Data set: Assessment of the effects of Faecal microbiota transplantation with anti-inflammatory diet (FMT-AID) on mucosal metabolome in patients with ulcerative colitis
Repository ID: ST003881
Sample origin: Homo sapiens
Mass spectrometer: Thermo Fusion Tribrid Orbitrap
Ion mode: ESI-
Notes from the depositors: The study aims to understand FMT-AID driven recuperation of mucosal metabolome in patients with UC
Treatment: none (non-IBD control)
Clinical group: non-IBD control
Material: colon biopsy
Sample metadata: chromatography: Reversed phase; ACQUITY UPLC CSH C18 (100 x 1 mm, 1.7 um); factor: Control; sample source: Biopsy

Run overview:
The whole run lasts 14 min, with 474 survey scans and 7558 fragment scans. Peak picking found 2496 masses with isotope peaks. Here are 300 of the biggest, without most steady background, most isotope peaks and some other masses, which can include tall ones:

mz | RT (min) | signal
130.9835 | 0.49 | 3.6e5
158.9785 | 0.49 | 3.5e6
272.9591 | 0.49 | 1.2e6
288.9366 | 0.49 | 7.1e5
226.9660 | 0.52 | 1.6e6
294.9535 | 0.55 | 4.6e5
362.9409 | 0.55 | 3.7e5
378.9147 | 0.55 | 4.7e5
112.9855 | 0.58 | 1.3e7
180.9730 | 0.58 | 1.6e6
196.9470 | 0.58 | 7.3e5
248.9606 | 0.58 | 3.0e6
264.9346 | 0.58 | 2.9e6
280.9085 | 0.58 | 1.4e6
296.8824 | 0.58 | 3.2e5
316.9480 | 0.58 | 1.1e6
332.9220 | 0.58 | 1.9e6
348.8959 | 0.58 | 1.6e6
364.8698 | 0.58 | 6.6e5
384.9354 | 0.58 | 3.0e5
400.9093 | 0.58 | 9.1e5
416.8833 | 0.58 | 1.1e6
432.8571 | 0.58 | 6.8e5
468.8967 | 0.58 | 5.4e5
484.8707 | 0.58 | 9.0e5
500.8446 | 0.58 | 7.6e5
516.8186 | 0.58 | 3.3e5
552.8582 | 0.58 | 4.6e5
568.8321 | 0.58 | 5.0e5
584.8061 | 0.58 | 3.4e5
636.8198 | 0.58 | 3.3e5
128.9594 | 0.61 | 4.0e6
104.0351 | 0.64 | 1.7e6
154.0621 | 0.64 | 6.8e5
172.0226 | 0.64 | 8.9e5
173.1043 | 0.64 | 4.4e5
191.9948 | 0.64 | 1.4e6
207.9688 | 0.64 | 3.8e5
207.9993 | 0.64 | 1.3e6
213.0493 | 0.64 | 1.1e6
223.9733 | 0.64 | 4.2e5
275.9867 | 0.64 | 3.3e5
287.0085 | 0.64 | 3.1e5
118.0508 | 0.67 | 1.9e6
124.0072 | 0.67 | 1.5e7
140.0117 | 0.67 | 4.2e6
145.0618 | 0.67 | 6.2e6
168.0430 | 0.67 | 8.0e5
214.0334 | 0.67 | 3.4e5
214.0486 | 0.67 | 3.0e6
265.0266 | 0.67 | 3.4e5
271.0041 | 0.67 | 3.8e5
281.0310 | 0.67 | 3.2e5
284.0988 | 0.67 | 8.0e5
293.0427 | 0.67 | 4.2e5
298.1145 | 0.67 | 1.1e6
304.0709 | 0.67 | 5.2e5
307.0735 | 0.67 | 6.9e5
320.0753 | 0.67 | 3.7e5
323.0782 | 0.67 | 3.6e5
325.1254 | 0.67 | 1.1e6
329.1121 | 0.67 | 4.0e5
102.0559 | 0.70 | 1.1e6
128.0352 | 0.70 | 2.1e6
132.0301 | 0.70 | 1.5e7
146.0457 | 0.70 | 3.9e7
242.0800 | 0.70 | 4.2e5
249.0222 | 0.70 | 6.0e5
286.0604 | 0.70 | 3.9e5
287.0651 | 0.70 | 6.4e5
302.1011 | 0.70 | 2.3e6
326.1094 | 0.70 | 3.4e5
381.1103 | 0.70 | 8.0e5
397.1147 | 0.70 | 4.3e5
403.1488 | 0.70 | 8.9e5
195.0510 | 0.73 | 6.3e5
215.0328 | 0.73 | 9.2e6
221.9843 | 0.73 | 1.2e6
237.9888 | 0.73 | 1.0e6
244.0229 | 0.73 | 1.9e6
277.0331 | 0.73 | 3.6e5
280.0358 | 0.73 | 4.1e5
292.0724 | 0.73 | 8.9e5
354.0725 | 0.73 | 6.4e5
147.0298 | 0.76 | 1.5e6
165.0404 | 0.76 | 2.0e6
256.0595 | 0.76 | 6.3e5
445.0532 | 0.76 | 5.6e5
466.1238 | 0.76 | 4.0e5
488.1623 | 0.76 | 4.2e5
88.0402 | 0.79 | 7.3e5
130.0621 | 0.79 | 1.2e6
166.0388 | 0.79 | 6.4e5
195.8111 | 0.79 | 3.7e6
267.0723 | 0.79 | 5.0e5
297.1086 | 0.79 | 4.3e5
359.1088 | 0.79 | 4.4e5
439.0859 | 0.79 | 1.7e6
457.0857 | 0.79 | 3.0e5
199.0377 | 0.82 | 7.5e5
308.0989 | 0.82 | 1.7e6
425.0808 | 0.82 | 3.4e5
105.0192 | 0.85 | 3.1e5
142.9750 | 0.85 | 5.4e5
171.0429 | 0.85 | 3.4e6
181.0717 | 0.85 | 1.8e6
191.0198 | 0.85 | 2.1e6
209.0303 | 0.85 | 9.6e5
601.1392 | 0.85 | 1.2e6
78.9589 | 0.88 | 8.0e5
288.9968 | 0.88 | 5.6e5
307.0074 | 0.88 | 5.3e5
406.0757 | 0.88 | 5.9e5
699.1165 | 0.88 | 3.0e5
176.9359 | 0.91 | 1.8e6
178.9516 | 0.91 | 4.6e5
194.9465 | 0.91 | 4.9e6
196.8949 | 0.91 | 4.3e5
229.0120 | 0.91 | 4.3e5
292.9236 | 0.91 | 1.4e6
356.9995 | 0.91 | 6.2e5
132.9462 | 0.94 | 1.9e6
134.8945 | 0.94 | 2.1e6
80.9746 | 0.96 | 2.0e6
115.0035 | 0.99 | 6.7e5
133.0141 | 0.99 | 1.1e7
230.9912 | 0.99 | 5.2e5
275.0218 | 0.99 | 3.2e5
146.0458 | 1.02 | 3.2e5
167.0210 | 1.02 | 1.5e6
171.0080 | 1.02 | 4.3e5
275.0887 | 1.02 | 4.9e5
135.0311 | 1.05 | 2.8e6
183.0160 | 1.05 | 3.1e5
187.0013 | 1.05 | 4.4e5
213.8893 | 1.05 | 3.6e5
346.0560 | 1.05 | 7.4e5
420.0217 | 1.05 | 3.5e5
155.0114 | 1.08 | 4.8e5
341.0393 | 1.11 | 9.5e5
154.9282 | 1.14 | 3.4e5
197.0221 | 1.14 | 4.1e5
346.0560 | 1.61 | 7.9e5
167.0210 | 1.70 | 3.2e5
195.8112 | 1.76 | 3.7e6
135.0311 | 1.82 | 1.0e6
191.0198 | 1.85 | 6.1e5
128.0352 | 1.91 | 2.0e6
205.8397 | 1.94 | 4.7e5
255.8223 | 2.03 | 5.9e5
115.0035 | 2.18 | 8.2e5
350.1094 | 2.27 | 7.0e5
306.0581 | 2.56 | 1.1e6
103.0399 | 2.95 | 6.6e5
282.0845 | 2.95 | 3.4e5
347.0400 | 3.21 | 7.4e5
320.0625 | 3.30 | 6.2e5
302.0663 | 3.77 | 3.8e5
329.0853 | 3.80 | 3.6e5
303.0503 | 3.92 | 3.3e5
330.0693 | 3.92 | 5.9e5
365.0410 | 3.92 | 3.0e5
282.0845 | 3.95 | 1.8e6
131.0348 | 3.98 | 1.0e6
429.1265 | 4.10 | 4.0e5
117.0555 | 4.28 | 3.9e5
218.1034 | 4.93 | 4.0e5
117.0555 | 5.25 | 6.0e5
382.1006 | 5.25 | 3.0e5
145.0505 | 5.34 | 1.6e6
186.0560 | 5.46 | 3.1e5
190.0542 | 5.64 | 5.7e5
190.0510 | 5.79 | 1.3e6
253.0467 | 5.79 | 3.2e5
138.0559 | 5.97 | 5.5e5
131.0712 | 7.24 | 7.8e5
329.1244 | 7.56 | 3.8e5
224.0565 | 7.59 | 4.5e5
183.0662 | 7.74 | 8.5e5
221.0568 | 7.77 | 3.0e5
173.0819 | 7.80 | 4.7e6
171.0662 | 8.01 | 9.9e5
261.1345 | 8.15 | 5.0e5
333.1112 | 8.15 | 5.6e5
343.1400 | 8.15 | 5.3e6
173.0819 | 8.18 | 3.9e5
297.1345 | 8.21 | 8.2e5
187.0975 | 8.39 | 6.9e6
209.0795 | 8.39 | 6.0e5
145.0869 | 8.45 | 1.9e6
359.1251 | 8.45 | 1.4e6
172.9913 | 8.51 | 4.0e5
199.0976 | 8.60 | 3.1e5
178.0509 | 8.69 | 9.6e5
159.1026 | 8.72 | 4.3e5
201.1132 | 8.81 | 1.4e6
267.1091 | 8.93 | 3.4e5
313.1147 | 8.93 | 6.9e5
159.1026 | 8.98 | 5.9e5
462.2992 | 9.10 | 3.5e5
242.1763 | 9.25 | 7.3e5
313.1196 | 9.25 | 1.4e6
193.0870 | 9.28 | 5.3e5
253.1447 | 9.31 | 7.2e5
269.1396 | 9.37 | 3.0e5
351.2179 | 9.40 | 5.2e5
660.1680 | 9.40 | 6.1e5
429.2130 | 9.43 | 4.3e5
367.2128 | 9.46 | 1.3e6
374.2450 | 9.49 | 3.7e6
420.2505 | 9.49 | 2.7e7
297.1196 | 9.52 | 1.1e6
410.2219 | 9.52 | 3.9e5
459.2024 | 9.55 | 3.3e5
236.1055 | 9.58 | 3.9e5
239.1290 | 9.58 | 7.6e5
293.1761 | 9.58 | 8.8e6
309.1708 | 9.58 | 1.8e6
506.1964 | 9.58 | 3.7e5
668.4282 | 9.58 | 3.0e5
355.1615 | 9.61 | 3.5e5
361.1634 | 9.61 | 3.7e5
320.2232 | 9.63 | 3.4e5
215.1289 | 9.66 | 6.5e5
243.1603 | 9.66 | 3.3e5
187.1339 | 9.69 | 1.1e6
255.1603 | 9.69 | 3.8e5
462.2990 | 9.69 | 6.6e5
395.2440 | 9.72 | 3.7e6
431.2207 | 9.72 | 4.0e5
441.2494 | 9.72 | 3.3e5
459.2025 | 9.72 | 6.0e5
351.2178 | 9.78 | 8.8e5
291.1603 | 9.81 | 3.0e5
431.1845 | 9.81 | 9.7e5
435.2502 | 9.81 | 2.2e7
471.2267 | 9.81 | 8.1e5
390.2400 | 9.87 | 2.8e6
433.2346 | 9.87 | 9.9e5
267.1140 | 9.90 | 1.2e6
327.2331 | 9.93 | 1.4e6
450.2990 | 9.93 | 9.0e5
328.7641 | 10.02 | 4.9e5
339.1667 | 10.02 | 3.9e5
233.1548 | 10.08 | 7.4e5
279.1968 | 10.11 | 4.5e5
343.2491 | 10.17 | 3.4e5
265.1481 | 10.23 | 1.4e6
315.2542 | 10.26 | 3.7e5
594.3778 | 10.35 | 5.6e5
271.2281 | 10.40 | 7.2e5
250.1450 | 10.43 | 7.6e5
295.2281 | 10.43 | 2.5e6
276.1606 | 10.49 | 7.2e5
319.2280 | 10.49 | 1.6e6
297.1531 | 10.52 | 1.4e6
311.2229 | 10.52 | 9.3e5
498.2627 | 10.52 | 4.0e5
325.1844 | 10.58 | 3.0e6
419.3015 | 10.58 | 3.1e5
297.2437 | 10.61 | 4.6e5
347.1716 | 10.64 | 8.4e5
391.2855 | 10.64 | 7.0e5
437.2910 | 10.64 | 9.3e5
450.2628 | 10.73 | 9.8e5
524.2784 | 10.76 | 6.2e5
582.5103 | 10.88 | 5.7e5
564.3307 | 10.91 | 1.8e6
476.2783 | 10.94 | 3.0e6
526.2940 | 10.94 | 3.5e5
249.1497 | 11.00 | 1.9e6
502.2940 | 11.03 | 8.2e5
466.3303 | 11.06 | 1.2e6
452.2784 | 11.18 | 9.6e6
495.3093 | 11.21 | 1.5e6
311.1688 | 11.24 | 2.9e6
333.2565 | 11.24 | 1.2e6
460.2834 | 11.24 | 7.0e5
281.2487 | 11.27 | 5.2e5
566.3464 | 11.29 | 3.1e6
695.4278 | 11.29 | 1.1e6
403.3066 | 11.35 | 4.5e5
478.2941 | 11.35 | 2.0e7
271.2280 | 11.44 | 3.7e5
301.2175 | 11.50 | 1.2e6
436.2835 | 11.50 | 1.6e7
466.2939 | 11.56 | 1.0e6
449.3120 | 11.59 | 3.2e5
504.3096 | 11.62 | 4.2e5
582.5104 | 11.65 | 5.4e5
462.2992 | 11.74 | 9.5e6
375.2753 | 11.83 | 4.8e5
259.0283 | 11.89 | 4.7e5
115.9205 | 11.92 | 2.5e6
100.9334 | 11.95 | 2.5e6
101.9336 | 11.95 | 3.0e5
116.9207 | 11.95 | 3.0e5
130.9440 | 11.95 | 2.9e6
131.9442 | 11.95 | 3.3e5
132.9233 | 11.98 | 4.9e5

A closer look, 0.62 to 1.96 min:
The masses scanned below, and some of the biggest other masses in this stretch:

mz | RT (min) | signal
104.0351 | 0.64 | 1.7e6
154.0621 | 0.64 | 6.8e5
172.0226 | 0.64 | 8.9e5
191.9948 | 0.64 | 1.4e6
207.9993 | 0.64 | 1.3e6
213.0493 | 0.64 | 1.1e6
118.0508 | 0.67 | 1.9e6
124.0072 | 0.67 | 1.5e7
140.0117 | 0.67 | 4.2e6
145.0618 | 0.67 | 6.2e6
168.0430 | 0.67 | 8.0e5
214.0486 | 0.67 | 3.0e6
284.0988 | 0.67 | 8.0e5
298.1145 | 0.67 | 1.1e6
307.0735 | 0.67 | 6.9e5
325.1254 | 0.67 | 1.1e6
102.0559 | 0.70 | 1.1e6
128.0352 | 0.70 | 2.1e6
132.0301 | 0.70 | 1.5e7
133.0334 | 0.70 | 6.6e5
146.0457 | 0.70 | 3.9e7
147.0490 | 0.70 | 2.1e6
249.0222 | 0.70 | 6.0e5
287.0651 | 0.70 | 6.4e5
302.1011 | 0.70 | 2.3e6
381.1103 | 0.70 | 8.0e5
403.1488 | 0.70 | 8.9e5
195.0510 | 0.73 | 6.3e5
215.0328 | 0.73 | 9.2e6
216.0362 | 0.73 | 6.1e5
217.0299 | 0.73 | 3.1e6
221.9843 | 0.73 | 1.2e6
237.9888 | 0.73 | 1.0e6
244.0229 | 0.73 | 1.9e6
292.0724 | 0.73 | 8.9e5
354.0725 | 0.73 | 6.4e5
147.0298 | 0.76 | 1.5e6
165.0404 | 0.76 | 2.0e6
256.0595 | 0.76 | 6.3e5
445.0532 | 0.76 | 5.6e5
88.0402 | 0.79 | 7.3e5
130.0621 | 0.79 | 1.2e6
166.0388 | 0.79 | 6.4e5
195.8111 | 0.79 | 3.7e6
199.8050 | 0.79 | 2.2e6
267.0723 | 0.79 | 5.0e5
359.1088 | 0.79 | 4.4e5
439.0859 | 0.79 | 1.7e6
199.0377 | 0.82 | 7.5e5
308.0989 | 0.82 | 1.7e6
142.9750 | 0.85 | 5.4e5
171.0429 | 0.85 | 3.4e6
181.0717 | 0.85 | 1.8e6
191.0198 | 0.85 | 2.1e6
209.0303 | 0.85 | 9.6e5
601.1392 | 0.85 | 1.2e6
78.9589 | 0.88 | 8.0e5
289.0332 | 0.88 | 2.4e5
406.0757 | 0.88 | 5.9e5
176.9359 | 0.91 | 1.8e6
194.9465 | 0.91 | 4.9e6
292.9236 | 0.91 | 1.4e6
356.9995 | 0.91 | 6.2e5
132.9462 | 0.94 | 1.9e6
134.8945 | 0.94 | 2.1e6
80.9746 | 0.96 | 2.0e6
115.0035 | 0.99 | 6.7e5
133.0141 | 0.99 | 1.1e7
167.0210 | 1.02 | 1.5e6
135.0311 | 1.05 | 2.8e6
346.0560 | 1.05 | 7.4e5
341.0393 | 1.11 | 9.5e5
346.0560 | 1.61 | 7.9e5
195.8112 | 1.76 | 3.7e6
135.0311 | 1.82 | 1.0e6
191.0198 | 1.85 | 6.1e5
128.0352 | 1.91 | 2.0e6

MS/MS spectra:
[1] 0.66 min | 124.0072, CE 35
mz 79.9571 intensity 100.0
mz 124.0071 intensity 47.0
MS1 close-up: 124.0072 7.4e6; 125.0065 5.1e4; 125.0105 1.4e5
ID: [M-H]- of C2H7NO3S: Taurine, NCCS(=O)(=O)O. Estimated probability 0.97. Likely class: Organic sulfonic acids and derivatives.
Ranked candidates for C2H7NO3S [M-H]-:
- 0.97 Taurine, NCCS(=O)(=O)O
- 0.03 something else

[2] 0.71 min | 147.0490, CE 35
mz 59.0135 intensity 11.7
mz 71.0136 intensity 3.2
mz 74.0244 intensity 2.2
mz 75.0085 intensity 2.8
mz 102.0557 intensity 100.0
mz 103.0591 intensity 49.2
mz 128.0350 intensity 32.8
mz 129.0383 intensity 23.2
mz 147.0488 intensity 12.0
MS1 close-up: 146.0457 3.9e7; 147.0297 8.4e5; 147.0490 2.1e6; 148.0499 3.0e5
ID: Losses from the precursor: H2O to 129.0383.

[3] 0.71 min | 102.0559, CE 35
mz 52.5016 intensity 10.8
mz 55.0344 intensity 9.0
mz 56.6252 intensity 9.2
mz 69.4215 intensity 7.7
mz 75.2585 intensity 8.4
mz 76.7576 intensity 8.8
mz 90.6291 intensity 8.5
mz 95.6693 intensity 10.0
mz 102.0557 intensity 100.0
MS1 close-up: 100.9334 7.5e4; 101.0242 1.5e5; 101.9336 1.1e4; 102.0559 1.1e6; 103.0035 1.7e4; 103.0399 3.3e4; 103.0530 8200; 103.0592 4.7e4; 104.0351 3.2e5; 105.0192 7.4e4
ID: Ion formula C4H8NO2-; adduct and structure open. May be an in-source fragment.

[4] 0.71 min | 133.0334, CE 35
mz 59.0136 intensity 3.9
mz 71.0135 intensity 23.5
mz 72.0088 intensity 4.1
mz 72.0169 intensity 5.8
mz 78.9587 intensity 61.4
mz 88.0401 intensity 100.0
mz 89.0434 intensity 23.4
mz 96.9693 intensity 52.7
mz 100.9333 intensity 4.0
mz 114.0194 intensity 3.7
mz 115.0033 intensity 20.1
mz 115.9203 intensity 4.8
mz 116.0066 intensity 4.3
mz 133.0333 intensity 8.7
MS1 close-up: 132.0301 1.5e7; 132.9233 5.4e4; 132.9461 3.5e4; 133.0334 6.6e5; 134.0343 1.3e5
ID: Tentatively Aspartic acid, NC(CC(=O)O)C(=O)O or a related isomer (C4H7NO4, [M-H]-). What was isolated is the M+1 isotope of that ion. Estimated probability 0.61.

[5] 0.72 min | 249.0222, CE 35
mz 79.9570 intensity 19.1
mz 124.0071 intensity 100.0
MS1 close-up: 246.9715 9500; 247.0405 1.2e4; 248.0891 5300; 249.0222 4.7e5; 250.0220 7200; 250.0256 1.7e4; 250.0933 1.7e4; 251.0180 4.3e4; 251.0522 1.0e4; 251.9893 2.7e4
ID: Elutes with scan 1, and together they fit one molecule, C2H7NO3S, as [M-H]- there and [2M-H]- here. The ion is then C4H13N2O6S2-.

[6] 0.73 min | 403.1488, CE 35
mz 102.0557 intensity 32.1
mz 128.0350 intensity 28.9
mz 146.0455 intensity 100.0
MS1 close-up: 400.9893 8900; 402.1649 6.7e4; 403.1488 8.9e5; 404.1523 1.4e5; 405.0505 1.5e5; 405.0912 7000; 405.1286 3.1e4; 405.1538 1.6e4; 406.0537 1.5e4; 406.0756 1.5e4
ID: Formula candidates: C13H28N2O10P-, score 0.80. Assuming C13H28N2O10P-: assigned product ions: 146.0455 C5H8NO4-, 128.0350 C5H6NO3-, 102.0557 C4H8NO2-.

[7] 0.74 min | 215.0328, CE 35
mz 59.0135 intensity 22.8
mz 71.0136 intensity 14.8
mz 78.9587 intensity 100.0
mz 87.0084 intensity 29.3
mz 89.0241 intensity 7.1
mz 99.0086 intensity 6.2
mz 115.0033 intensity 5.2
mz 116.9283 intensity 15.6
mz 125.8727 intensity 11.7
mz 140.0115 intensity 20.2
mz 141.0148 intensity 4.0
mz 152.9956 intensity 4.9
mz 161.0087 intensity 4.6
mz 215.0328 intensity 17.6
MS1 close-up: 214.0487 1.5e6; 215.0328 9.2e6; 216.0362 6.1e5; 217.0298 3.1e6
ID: Likely formula C5H13O7P ([M-H]-, ion C5H12O7P-). Estimated probability 0.96.

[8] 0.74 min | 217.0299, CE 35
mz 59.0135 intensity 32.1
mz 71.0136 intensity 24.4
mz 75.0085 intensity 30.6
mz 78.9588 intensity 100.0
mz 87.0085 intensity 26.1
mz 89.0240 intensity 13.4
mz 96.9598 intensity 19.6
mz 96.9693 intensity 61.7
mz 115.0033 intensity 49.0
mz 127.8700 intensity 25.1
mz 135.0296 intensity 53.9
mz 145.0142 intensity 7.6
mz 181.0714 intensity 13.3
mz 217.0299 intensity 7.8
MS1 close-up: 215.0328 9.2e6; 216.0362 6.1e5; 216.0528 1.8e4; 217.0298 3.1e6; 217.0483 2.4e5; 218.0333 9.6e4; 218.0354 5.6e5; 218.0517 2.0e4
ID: [M-H]- of C5H13O7P; best candidate, uncertain: 2-C-Methylerythritol 4-phosphate, CC(O)(CO)C(O)COP(=O)(O)O. What was isolated is the M+2 isotope of that ion. Estimated probability 0.51.

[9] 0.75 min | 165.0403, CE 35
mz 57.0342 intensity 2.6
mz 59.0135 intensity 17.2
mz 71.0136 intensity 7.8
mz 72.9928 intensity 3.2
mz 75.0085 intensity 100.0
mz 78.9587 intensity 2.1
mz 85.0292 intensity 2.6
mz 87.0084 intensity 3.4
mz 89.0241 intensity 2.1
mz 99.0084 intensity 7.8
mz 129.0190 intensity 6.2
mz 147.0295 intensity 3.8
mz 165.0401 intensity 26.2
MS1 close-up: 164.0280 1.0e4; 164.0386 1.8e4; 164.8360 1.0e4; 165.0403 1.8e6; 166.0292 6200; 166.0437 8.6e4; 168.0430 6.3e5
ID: [M-H]- of C5H10O6, probably Xylonic acid, O=C(O)C(O)C(O)C(O)CO. Estimated probability 0.78. Likely class: Organooxygen compounds.
Ranked candidates for C5H10O6 [M-H]-:
- 0.78 Xylonic acid, O=C(O)C(O)C(O)C(O)CO
- 0.22 something else

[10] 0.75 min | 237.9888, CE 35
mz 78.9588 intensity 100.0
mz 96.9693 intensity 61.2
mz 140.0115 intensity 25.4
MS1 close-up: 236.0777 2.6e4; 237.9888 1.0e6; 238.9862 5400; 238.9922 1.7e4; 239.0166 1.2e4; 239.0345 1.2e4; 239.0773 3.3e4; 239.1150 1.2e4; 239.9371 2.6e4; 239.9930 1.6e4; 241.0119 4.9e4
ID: Likely inorganic or metal-containing ion. Estimated probability 0.80.

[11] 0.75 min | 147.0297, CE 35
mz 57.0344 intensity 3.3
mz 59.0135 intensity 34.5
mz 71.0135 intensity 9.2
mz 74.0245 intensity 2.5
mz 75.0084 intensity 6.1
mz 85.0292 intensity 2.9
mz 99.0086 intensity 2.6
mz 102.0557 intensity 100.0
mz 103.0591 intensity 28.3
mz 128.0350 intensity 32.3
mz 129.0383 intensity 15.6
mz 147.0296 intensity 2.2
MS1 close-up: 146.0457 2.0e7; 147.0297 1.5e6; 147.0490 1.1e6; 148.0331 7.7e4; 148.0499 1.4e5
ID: Comes out with scan 9, and together they fit one molecule, C5H10O6, as [M-H]- there and [M-H-H2O]- here. That would make the ion C5H7O5-.

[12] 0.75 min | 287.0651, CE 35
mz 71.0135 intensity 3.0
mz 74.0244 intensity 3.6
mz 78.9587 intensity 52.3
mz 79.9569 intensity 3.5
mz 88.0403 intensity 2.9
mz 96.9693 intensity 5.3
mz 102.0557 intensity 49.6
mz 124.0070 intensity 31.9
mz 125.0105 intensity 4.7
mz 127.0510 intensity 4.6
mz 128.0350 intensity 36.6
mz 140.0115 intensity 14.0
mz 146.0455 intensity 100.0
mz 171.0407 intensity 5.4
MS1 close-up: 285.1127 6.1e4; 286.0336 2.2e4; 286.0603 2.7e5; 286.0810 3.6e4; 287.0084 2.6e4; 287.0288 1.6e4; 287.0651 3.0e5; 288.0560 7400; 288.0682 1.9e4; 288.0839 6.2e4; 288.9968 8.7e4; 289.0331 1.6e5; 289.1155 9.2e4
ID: Formula only (level 4): ion C7H16N2O8P-; adduct uncertain.

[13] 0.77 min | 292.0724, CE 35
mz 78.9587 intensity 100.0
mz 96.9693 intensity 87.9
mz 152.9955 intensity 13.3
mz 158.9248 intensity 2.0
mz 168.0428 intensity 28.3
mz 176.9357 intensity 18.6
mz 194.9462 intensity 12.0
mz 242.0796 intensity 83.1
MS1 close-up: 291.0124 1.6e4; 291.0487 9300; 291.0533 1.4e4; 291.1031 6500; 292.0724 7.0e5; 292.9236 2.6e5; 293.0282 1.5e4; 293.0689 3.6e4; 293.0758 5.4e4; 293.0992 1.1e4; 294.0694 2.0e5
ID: [M+Cl]- of C8H20NO6P, probably Glycero-3-phosphocholine, C[N+](C)(C)CCOP(=O)([O-])OCC(O)CO. Estimated probability 0.85. Likely class: Glycerophospholipids.
Ranked candidates for C8H20NO6P [M+Cl]-:
- 0.85 Glycero-3-phosphocholine, C[N+](C)(C)CCOP(=O)([O-])OCC(O)CO
- 0.15 something else

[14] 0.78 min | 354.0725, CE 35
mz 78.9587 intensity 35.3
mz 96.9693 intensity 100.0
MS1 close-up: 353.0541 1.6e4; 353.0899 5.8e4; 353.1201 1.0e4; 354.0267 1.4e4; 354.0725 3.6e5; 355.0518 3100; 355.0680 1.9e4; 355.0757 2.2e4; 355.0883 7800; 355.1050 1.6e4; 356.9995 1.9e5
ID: Formula candidates: C8H22NO10P2-, score 0.58.

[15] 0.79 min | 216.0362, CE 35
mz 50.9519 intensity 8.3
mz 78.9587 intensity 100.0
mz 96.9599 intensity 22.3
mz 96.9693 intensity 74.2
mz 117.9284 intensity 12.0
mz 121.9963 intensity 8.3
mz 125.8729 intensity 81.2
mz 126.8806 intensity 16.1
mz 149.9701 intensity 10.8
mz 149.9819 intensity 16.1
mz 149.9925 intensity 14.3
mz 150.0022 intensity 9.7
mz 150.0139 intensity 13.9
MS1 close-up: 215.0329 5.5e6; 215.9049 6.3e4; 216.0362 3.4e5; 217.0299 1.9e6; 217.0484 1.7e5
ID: Ion formula C5H12O7P-; adduct and structure open. What was isolated is the M+1 isotope of that ion.

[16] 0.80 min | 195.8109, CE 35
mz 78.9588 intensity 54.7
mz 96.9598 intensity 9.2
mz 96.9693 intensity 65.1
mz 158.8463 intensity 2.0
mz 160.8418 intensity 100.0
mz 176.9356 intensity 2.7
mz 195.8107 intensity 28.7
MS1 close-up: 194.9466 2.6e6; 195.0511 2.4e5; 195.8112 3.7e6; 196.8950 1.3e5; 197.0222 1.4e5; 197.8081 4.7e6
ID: Likely inorganic or metal-containing ion. Estimated probability 0.80.

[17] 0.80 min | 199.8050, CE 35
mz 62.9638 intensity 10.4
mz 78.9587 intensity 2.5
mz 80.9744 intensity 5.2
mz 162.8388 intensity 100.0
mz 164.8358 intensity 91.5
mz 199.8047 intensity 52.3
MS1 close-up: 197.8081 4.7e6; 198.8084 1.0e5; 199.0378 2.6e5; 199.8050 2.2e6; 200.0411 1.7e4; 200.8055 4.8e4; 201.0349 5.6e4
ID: Likely inorganic or metal-containing ion. A better scan would help confirm this. Estimated probability 0.78.

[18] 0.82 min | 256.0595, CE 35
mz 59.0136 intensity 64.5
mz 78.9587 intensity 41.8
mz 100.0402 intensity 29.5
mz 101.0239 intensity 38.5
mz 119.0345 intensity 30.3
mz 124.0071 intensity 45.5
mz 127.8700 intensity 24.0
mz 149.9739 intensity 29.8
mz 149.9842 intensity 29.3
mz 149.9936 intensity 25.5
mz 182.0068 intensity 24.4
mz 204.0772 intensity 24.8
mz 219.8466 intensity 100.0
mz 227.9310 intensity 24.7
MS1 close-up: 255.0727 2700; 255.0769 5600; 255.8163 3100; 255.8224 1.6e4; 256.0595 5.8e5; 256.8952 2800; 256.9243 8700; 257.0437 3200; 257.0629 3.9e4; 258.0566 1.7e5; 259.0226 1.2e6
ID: Ion formula probably C8H15ClNO6-. A better scan would help confirm this. Much of the strong signal is not assigned to this ion.

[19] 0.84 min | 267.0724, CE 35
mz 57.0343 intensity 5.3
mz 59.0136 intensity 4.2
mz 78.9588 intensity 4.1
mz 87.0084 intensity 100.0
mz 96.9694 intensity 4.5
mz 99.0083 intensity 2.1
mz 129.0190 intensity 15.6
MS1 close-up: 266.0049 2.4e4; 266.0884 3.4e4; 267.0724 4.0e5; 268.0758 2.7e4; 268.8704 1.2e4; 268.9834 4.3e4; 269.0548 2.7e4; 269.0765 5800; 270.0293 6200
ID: Losses from the precursor: C6H12O6 to 87.0084. Fragments: 129.0190 C5H5O4-, 87.0084 C3H3O3-, 57.0343 C3H5O-. [M-H]- of C9H16O9; best candidate, uncertain: deamino-beta-neuraminic acid, O=C(O)C1(O)CC(O)C(O)C(C(O)C(O)CO)O1. Estimated probability 0.63.
Ranked candidates for C9H16O9 [M-H]-:
- 0.63 deamino-beta-neuraminic acid, O=C(O)C1(O)CC(O)C(O)C(C(O)C(O)CO)O1
- 0.18 siaX, O=C(O)C(=O)CC(O)C(O)C(O)C(O)C(O)CO
- 0.19 something else

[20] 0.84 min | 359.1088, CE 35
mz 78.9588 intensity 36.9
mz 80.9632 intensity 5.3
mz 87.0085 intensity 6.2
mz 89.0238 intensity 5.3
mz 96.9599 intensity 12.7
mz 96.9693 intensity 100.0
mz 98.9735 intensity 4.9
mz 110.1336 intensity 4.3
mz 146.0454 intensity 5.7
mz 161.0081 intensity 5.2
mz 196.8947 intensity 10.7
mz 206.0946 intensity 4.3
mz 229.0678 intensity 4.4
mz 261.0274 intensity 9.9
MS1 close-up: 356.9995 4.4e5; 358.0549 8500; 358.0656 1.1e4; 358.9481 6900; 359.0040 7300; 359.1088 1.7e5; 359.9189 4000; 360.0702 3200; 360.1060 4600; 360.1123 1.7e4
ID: Formula candidates: C16H24O5PS-, score 0.14.

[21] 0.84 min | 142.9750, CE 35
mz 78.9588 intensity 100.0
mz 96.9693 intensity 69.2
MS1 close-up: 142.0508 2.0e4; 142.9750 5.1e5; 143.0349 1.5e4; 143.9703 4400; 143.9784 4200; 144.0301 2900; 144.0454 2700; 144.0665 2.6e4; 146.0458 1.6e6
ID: Losses from the precursor: CH2O2 to 96.9693, CH2O2 + H2O to 78.9588. Assigned ions: 96.9693 H2O4P-, 78.9588 O3P-. Ion formula probably CH4O6P-. Estimated probability 0.87.

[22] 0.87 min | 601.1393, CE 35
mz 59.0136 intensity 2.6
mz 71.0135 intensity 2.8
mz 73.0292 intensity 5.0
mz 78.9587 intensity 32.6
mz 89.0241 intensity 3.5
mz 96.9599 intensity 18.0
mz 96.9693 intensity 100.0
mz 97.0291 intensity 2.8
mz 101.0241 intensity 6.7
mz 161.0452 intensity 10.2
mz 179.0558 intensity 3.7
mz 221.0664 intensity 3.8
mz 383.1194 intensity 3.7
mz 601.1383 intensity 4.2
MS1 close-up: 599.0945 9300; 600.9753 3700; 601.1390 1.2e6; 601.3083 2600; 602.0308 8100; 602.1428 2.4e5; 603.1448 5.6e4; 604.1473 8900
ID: Unknown.

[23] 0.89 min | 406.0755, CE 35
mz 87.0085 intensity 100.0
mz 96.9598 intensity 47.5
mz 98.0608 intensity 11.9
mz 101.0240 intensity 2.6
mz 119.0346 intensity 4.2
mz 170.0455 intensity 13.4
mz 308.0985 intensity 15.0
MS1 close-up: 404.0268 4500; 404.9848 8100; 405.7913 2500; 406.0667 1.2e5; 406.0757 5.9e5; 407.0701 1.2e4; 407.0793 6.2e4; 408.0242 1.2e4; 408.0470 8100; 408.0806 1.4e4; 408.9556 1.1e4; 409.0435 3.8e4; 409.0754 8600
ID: Formula candidates: C22H16NO5S-, score 0.62. If right, neutral C22H17NO5S, [M-H]-.

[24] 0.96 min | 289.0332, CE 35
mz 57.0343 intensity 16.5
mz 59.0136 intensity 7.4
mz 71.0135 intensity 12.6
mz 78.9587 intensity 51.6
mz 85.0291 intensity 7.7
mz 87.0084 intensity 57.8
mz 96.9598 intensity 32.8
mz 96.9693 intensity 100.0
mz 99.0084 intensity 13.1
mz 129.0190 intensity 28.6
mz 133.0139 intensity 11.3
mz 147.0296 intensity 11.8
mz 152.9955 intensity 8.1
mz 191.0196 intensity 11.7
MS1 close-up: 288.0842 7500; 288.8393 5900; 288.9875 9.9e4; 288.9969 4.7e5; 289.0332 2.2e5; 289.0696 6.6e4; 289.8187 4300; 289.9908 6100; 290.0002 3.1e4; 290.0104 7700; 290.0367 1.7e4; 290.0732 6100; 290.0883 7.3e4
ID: Ion formula C7H14O10P-; adduct and structure open. Estimated probability 1.00. Likely class: Organooxygen compounds.

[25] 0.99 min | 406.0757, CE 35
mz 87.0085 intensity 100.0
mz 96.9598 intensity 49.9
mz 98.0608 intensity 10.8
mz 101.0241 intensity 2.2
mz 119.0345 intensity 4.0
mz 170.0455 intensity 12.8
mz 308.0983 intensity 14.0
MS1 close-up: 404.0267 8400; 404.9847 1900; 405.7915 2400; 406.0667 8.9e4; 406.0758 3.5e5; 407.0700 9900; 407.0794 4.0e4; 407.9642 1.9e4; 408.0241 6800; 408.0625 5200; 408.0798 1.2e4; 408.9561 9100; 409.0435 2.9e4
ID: Formula candidates: C22H16NO5S-, score 0.62. If right, neutral C22H17NO5S, [M-H]-. Assuming C22H16NO5S-: fragments: 96.9598 HO4S-, 87.0085 C3H3O3-.

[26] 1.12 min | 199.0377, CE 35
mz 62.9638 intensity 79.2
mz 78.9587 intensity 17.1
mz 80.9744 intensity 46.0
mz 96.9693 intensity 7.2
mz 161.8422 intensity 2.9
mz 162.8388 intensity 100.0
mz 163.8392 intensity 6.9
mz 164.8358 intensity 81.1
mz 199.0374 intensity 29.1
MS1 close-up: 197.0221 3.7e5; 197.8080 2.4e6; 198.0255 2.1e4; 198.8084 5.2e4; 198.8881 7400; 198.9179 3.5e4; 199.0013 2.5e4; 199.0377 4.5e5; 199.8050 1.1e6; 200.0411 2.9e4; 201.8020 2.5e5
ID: Likely formula C5H13O6P ([M-H]-, ion C5H12O6P-). Much of the strong signal is not assigned to this ion.

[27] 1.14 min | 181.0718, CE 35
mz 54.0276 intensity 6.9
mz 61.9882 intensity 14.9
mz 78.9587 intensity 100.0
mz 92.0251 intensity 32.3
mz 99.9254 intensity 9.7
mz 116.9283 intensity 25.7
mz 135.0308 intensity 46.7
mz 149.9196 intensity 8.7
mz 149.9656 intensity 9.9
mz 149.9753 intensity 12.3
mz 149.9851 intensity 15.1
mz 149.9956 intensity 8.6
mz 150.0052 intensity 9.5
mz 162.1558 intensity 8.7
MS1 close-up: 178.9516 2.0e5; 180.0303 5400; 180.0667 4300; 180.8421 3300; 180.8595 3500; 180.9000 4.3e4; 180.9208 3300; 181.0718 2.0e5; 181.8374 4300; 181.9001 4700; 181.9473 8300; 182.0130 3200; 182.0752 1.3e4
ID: Ion formula probably C6H13O6-. A better scan would help confirm this. Much of the strong signal is not assigned to this ion.

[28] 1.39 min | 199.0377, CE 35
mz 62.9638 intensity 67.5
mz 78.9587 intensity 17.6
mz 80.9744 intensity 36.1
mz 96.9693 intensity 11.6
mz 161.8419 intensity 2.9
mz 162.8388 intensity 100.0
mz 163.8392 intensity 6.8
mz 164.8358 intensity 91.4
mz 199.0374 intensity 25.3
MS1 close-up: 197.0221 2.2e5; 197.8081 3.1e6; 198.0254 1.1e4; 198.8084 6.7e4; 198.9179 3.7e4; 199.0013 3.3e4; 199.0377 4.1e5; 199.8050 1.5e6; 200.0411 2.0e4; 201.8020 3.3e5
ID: Fragments: 80.9744 H2O3P-, 78.9587 O3P-. Likely formula C5H13O6P ([M-H]-, ion C5H12O6P-). Much of the strong signal is not assigned to this ion.

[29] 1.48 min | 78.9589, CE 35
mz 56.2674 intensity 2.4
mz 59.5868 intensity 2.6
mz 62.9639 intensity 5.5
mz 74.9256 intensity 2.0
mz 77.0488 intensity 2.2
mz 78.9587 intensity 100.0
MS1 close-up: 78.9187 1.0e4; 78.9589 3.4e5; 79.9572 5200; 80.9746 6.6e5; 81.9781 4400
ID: This mass peaks at the same time as that of scan 26, whose fragments include this mass, so it may be a piece formed before the scan. Without that clue: Ion formula O3P-; adduct and structure open. May be an in-source fragment.

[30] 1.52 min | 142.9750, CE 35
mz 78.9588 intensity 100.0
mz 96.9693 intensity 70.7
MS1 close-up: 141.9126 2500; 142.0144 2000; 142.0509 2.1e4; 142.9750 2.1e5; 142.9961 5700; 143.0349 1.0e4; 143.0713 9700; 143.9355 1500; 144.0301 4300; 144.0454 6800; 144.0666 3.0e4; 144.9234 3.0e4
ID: Losses from the precursor: CH2O2 to 96.9693, CH2O2 + H2O to 78.9588. Ion formula probably CH4O6P-. Estimated probability 0.87.

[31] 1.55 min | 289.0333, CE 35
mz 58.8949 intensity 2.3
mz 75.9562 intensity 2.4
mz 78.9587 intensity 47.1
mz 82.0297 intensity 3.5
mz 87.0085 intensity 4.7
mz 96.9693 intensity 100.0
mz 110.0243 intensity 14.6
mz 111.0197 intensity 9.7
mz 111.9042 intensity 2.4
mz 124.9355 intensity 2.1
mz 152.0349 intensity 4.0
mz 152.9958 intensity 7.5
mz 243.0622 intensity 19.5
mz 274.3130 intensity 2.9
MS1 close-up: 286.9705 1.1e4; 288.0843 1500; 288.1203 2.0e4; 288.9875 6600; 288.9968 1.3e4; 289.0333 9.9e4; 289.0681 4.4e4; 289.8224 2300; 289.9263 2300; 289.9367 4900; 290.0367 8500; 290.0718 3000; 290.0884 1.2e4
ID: Ion formula C7H14O10P-; adduct and structure open. Estimated probability 0.98. Likely class: Organooxygen compounds. A better scan would help confirm this.

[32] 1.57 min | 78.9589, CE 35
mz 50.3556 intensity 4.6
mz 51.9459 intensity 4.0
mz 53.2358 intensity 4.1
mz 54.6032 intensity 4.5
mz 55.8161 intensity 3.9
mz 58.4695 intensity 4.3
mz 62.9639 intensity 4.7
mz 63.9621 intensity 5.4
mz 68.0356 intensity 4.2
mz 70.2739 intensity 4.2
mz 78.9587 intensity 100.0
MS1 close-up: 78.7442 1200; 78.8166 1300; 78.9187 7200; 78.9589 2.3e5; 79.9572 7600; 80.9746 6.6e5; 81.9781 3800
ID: This mass peaks at the same time as that of scan 26, which has this ion among its fragments, so it may be a piece formed before the scan. Going by this scan only: Ion formula O3P-; adduct and structure open. May be an in-source fragment.

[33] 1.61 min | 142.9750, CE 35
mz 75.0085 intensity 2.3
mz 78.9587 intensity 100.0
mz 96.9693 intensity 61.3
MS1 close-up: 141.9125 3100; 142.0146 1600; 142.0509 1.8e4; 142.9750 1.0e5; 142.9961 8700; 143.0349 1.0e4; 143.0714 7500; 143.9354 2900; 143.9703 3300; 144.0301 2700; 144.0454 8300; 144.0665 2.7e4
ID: Losses from the precursor: CH2O2 to 96.9693, CH2O2 + H2O to 78.9587. Assigned ions: 96.9693 H2O4P-, 78.9587 O3P-. Ion formula probably CH4O6P-. Estimated probability 0.87.

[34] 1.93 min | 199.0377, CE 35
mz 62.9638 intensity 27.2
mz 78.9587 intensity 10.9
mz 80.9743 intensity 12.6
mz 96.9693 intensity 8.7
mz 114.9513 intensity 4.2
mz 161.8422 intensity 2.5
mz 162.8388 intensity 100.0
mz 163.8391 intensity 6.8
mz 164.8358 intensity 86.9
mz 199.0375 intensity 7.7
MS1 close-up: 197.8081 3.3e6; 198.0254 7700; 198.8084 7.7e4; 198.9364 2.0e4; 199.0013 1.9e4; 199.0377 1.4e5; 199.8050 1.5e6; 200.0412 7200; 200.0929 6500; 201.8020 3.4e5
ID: Likely formula C5H13O6P ([M-H]-, ion C5H12O6P-). Much of the strong signal is not assigned to this ion.

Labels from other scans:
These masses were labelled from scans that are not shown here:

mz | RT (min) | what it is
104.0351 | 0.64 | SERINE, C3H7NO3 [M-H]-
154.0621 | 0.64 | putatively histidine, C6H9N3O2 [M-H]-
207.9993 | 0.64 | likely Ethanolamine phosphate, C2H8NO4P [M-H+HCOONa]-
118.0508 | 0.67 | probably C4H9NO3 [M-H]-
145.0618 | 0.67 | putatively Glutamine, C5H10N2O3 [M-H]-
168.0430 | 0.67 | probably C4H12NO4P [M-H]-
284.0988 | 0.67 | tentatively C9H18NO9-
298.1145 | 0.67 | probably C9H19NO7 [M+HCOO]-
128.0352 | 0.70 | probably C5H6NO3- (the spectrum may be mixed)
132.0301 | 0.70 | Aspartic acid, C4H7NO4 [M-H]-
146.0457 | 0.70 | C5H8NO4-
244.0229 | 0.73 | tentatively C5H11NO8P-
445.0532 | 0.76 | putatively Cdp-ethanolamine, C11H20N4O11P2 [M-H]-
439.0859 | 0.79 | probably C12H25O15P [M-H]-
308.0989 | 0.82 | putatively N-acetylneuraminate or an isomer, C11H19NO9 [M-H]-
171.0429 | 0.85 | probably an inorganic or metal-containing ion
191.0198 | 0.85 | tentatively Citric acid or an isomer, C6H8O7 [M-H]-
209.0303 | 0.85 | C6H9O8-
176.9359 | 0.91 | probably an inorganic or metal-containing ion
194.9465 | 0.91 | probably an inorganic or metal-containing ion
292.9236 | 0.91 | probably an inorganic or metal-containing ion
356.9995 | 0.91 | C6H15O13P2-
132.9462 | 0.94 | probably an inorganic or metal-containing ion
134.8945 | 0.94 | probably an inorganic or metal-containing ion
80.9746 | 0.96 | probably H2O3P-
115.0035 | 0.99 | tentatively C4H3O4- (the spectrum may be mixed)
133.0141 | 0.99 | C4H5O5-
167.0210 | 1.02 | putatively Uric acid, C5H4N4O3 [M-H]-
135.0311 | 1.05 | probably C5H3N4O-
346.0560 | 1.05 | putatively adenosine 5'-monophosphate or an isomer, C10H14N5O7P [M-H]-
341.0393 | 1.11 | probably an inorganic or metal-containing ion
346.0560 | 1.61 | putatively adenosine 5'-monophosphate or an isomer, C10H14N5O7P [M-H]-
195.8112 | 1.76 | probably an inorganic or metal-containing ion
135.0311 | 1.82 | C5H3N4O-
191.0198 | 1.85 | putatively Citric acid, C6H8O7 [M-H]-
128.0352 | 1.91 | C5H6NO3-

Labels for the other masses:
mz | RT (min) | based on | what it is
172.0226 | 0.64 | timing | probably [M-H+HCOONa]- of the molecule that gives 104.0351 (SERINE)
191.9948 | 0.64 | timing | probably [M-H+HCOONa]- of the molecule that gives 124.0072 (Taurine)
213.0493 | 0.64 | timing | probably [M-H+HCOONa]- of the molecule that gives 145.0618 (putatively Glutamine)
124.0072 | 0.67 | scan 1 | Taurine, C2H7NO3S [M-H]-
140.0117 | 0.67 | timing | probably [M-H]- of the molecule that gives 207.9993 (likely Ethanolamine phosphate)
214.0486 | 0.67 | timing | probably [M+HCOO]- of the molecule that gives 168.0430 (C4H12NO4P)
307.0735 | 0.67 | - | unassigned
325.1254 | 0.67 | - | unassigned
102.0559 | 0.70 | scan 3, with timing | C4H8NO2-, probably an in-source fragment of the molecule that gives 287.0651 (C7H16N2O8P-)
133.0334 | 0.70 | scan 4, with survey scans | probably an isotope peak of 132.0301
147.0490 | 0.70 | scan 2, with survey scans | probably an isotope peak of 146.0457
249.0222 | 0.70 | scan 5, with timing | probably [2M-H]- of the molecule that gives 124.0072 (Taurine)
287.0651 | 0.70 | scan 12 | C7H16N2O8P-
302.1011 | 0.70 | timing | probably [M+HCOO]- of the molecule that gives 292.0724 (likely Glycero-3-phosphocholine)
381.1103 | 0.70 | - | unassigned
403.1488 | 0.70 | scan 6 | unassigned
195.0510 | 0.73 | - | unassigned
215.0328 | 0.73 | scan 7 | probably C5H13O7P [M-H]-
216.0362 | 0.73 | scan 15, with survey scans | probably an isotope peak of 215.0328
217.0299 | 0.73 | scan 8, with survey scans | probably an isotope peak of 215.0328
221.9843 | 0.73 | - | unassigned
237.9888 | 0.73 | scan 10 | probably an inorganic or metal-containing ion
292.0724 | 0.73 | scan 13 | likely Glycero-3-phosphocholine, C8H20NO6P [M+Cl]-
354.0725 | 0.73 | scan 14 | unassigned
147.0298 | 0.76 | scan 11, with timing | probably [M-H-H2O]- of the molecule that gives 165.0404 (likely Xylonic acid)
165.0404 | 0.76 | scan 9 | likely Xylonic acid, C5H10O6 [M-H]-
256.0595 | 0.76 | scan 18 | tentatively C8H15ClNO6- (the spectrum may be mixed)
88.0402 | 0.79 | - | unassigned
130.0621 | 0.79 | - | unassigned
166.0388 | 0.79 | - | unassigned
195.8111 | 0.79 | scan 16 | probably an inorganic or metal-containing ion
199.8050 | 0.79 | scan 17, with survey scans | probably an isotope peak of 197.8080
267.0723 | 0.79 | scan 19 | tentatively deamino-beta-neuraminic acid, C9H16O9 [M-H]-
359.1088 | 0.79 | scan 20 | unassigned
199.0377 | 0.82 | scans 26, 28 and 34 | probably C5H13O6P [M-H]- (the spectrum may be mixed)
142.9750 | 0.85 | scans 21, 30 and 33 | tentatively CH4O6P-
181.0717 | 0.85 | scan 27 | tentatively C6H13O6- (the spectrum may be mixed)
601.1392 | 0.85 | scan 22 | unassigned
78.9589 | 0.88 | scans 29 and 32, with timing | O3P-, probably an in-source fragment of the molecule that gives 199.0377 (C5H13O6P)
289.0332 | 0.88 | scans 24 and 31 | C7H14O10P-
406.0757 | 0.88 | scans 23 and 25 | unassigned

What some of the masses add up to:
- At 0.64 min, 2 masses probably come from one molecule, SERINE (C3H7NO3): 104.0351 [M-H]- and 172.0226 [M-H+HCOONa]-.
- At 0.64 min, 2 masses probably come from one molecule, likely Ethanolamine phosphate (C2H8NO4P): 207.9993 [M-H+HCOONa]- and 140.0117 [M-H]-.
- At 0.67 min, 3 masses probably come from one molecule, Taurine (C2H7NO3S): 124.0072 [M-H]-, 191.9948 [M-H+HCOONa]- and 249.0222 [2M-H]-.
- At 0.67 min, 2 masses probably come from one molecule, putatively Glutamine (C5H10N2O3): 145.0618 [M-H]- and 213.0493 [M-H+HCOONa]-.
- At 0.67 min, 2 masses probably come from one molecule, C4H12NO4P: 168.0430 [M-H]- and 214.0486 [M+HCOO]-.
- At 0.73 min, 2 masses probably come from one molecule, likely Glycero-3-phosphocholine (C8H20NO6P): 292.0724 [M+Cl]- and 302.1011 [M+HCOO]-.
- At 0.76 min, 2 masses probably come from one molecule, likely Xylonic acid (C5H10O6): 165.0404 [M-H]- and 147.0298 [M-H-H2O]-.
- At 0.82 min, 2 masses probably come from one molecule, C5H13O6P: 199.0377 [M-H]- and 78.9589 fragment.